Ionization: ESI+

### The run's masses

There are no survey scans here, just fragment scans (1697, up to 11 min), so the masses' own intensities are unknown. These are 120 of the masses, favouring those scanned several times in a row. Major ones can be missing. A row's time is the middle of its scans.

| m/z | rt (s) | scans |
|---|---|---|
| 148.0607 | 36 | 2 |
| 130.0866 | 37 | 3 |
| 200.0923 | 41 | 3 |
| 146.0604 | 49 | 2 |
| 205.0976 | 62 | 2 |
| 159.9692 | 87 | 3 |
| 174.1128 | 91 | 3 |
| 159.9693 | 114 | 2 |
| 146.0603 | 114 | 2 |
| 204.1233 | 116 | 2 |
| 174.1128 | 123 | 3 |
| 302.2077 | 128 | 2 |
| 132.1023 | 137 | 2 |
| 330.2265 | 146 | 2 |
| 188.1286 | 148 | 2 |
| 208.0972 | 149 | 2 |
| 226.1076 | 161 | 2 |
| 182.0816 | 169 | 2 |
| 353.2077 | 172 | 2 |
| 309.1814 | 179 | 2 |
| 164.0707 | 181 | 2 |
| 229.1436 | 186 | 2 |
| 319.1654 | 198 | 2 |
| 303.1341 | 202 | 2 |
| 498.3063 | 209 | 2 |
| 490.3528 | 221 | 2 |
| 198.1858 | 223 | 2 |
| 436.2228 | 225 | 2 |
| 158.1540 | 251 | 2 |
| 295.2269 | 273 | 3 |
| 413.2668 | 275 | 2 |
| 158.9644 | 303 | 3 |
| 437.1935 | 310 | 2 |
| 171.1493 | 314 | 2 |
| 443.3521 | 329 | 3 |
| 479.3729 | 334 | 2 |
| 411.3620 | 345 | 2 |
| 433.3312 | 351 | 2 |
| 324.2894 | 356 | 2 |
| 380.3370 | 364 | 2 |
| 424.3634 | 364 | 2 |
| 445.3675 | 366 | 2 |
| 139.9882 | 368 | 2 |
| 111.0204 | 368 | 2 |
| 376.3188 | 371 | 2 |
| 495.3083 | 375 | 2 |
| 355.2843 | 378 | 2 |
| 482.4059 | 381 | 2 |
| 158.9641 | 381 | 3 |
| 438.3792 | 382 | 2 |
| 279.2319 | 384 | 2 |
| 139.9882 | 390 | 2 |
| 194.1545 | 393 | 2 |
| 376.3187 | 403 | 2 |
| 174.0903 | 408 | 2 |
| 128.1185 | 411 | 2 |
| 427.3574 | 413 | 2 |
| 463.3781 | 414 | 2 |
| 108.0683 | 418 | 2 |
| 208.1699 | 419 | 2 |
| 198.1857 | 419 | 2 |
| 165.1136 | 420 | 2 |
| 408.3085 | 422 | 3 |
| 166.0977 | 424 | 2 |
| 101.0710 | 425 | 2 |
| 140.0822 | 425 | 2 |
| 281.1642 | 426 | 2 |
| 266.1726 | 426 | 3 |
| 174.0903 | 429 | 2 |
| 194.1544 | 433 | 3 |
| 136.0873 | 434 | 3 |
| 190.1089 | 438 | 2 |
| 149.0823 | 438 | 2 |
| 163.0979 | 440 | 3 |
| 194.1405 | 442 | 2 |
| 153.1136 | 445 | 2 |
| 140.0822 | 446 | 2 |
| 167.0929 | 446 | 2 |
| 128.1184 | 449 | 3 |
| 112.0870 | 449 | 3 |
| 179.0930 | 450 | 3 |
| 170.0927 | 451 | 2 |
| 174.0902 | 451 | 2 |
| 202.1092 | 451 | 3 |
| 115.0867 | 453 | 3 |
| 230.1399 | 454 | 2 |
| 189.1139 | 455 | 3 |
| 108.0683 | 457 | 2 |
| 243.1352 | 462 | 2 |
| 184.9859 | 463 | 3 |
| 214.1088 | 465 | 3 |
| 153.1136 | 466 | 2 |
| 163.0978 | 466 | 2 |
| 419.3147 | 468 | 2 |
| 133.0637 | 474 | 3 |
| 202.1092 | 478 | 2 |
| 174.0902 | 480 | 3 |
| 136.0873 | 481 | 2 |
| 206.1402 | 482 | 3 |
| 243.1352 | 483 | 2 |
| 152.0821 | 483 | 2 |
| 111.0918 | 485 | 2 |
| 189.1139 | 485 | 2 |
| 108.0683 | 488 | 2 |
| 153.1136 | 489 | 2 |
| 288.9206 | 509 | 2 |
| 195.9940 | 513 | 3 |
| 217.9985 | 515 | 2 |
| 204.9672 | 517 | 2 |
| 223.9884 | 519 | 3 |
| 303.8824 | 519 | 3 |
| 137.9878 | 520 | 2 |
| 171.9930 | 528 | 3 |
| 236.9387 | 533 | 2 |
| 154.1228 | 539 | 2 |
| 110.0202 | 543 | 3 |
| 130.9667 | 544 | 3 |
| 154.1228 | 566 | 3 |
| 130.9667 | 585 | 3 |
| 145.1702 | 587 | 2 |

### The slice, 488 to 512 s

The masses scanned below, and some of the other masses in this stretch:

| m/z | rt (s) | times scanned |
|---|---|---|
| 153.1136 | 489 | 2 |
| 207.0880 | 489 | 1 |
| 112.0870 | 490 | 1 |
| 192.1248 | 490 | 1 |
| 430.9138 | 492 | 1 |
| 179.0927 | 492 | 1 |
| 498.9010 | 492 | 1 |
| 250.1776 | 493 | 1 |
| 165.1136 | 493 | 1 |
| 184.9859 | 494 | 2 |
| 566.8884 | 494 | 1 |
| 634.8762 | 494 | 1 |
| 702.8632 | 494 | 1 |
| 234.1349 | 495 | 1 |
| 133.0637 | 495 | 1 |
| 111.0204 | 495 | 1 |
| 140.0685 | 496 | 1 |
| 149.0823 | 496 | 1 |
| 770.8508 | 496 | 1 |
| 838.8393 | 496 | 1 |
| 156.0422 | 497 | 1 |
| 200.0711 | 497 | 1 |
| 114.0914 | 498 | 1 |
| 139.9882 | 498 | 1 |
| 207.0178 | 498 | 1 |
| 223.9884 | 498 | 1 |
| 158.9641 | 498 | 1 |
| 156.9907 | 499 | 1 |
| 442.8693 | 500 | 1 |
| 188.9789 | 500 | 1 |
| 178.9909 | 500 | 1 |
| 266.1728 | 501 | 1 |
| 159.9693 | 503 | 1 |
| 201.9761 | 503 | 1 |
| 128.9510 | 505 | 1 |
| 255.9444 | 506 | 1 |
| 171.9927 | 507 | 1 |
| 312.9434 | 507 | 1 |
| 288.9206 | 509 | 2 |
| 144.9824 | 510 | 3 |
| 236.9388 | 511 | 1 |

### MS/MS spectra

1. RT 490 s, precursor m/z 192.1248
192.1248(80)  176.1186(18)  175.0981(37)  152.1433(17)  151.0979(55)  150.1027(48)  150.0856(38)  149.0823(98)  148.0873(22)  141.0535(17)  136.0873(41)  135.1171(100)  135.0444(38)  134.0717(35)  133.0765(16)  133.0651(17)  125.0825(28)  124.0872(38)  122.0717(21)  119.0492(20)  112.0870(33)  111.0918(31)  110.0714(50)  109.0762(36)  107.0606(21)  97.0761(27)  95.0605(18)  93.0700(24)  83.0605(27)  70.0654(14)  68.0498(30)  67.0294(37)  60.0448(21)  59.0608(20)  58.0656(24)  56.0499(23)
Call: Neutral losses: NH3 to 175.0981. Assigned ions: 151.0979 C7H11N4+, 149.0823 C7H9N4+, 110.0714 C5H8N3+. Best ion formula, uncertain: C9H14N5+.

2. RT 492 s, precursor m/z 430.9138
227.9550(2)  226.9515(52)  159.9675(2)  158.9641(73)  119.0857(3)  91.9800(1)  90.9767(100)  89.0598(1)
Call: Likely salt cluster ion.

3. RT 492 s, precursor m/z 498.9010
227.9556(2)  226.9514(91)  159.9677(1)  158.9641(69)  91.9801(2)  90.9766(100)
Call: Likely salt cluster ion.

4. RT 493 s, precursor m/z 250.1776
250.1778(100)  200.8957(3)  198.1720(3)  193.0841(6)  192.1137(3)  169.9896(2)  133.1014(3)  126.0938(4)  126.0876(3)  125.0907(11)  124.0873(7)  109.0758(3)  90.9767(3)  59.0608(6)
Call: Best ion formula, uncertain: C11H20N7+. This scan alone may not settle the call.

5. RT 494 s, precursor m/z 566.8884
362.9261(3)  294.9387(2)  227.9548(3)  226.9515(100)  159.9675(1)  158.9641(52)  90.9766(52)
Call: Likely salt cluster ion.

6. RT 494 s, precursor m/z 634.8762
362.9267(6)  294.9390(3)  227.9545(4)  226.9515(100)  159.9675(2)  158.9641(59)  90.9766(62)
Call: Likely salt cluster ion.

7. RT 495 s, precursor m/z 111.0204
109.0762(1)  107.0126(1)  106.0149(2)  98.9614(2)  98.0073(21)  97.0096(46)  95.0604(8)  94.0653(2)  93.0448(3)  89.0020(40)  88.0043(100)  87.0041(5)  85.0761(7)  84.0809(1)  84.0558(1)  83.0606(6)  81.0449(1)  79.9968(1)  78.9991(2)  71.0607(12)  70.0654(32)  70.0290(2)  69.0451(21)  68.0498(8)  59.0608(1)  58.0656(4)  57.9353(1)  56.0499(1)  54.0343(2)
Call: Formula: undetermined. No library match.

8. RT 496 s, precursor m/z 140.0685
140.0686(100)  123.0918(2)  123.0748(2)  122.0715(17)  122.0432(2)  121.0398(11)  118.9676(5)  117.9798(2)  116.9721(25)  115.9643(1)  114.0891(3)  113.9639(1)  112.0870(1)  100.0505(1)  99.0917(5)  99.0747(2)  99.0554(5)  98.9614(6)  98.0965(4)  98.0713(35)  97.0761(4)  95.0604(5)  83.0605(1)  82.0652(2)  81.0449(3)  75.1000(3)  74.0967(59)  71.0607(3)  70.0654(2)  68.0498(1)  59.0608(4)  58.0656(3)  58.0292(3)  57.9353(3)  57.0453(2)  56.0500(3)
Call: Small ions: 99.0554 C4H7N2O+, 98.0713 C4H8N3+, 95.0604 C5H7N2+, 59.0608 C2H7N2+. Formula: undetermined. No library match.

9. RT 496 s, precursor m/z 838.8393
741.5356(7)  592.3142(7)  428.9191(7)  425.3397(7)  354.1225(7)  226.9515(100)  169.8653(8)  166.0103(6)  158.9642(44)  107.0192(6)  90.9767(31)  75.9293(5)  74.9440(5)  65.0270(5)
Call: Likely salt cluster ion. This scan alone may not settle the call.

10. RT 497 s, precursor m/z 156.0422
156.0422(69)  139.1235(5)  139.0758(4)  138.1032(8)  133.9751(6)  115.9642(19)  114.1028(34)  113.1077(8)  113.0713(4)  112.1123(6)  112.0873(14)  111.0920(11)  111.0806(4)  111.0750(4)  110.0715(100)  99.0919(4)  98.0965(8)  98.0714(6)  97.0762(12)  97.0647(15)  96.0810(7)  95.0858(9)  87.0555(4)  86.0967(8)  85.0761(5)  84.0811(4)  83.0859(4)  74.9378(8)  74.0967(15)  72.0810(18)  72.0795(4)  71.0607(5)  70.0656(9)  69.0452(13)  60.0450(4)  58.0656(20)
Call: Neutral losses: H3PO4 to 58.0656. Best ion formula, uncertain: C3H11NO4P+. The call may need more than this one scan. Much of the strong signal is not assigned to this ion.

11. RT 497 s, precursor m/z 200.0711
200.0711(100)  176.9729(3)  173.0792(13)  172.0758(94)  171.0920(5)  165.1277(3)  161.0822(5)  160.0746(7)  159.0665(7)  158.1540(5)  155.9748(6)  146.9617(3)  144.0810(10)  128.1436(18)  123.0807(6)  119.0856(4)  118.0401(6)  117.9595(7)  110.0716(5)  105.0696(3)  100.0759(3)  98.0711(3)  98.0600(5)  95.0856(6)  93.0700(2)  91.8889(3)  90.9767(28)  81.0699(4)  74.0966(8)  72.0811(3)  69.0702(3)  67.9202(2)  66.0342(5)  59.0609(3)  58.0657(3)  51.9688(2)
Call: Neutral losses: CO to 172.0758. Small ions: 159.0665 C8H7N4+, 144.0810 C10H10N+, 123.0807 C8H11O+, 110.0716 C5H8N3+, 66.0342 C4H4N+. Formula: undetermined. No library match.

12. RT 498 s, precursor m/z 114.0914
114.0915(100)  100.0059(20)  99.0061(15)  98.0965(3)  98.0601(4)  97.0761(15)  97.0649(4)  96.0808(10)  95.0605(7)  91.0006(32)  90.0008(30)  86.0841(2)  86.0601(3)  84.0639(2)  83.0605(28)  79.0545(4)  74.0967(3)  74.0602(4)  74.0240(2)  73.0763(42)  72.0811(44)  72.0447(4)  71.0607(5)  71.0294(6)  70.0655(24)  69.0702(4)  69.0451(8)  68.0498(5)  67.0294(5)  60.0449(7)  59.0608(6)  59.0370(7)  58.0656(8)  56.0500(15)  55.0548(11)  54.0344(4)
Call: Neutral losses: NH3 to 97.0649, H2O to 96.0808, C2H2O to 72.0811, C2H6O to 68.0498. Peaks explained: 72.0811 C4H10N+, 70.0655 C4H8N+, 56.0500 C3H6N+, 55.0548 C4H7+. C6H12NO+; most likely C6H11NO as [M+H]+. No structure assigned.

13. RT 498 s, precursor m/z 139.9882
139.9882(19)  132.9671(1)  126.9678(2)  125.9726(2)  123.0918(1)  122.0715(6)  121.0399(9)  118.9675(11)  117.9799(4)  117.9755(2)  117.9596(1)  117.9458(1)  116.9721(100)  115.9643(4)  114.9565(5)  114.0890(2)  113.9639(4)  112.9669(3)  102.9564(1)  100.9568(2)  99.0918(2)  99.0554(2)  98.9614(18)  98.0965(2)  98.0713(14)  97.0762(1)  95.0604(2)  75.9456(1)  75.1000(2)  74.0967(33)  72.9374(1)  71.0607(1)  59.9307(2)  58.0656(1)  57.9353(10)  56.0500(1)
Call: Likely inorganic or metal-containing ion. This scan alone may not settle the call.

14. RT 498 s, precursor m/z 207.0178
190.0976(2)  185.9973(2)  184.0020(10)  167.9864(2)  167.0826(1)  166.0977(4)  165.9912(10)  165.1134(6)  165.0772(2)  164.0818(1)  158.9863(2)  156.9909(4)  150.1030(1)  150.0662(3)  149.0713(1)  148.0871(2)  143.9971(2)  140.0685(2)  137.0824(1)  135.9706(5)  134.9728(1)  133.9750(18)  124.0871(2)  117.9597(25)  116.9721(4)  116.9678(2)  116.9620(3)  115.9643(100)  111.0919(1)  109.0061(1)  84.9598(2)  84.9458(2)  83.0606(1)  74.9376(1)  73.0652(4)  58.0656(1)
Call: Likely inorganic or metal-containing ion.

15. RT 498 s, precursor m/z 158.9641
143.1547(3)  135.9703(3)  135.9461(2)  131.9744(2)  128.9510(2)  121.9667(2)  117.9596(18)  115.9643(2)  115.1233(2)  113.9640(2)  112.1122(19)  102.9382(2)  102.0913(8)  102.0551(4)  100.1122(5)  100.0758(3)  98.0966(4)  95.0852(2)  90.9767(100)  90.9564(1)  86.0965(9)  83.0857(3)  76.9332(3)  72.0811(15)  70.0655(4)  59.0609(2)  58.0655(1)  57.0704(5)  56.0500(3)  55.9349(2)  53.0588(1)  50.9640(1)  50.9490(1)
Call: Likely salt cluster ion.

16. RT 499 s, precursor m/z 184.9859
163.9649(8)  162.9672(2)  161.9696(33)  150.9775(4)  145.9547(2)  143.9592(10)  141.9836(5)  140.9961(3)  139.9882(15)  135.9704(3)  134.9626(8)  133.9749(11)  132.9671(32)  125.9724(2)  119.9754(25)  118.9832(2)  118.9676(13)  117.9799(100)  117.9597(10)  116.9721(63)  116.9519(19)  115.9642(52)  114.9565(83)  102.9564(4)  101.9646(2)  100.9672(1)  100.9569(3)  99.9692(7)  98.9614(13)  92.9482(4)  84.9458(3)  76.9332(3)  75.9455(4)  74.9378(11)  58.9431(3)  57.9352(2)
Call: Likely inorganic or metal-containing ion.

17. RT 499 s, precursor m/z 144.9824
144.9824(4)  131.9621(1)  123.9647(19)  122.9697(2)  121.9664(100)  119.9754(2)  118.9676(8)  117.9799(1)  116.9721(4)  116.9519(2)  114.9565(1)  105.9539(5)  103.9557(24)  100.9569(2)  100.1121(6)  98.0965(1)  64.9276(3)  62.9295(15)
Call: Likely inorganic or metal-containing ion.

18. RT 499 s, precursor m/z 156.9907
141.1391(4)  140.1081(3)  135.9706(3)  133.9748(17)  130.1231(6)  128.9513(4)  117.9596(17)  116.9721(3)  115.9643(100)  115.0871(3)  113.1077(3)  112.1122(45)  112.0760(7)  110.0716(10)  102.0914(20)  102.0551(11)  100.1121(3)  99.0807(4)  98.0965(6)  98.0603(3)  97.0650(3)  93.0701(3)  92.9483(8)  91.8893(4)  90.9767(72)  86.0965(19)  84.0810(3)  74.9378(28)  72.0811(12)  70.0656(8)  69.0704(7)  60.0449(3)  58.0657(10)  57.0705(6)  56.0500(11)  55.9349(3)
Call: Likely inorganic or metal-containing ion. This scan alone may not settle the call.

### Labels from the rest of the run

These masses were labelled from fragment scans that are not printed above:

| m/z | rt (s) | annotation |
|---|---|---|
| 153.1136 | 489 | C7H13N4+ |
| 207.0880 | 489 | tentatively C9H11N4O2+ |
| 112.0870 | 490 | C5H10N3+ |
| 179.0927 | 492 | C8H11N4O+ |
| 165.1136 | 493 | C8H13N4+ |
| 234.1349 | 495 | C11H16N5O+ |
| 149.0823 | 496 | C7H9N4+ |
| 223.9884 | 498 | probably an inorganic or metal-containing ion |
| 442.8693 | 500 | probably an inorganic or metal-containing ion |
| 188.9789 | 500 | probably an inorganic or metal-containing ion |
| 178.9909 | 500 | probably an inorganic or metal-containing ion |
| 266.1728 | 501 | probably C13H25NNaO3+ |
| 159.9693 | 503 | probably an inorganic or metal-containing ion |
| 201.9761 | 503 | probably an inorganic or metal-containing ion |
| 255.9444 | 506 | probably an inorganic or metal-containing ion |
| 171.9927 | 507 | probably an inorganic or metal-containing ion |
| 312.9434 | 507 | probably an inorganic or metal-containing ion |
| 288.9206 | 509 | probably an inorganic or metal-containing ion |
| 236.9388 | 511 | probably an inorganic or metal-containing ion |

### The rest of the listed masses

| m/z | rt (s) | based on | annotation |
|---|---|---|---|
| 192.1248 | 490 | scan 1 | tentatively C9H14N5+ |
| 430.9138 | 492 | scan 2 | probably a salt cluster ion |
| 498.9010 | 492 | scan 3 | probably a salt cluster ion |
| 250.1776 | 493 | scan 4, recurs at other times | tentatively C11H20N7+ (perhaps background, or a peak's tail) |
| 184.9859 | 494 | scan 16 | probably an inorganic or metal-containing ion |
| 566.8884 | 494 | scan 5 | probably a salt cluster ion |
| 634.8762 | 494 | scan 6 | probably a salt cluster ion |
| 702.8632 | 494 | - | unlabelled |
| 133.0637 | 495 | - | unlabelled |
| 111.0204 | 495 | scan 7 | unlabelled |
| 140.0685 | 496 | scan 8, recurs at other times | unlabelled (perhaps background, or a peak's tail) |
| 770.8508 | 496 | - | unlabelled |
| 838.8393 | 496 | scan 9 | probably a salt cluster ion |
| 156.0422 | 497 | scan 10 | tentatively C3H11NO4P+ (the spectrum may be mixed) |
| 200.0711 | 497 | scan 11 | unlabelled |
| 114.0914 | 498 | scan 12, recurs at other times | probably C6H11NO [M+H]+ (perhaps background, or a peak's tail) |
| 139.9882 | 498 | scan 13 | probably an inorganic or metal-containing ion |
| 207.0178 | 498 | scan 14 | probably an inorganic or metal-containing ion |
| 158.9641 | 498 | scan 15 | probably a salt cluster ion |
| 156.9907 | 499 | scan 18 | probably an inorganic or metal-containing ion |
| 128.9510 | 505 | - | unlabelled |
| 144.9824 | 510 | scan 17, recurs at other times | probably an inorganic or metal-containing ion (perhaps background, or a peak's tail) |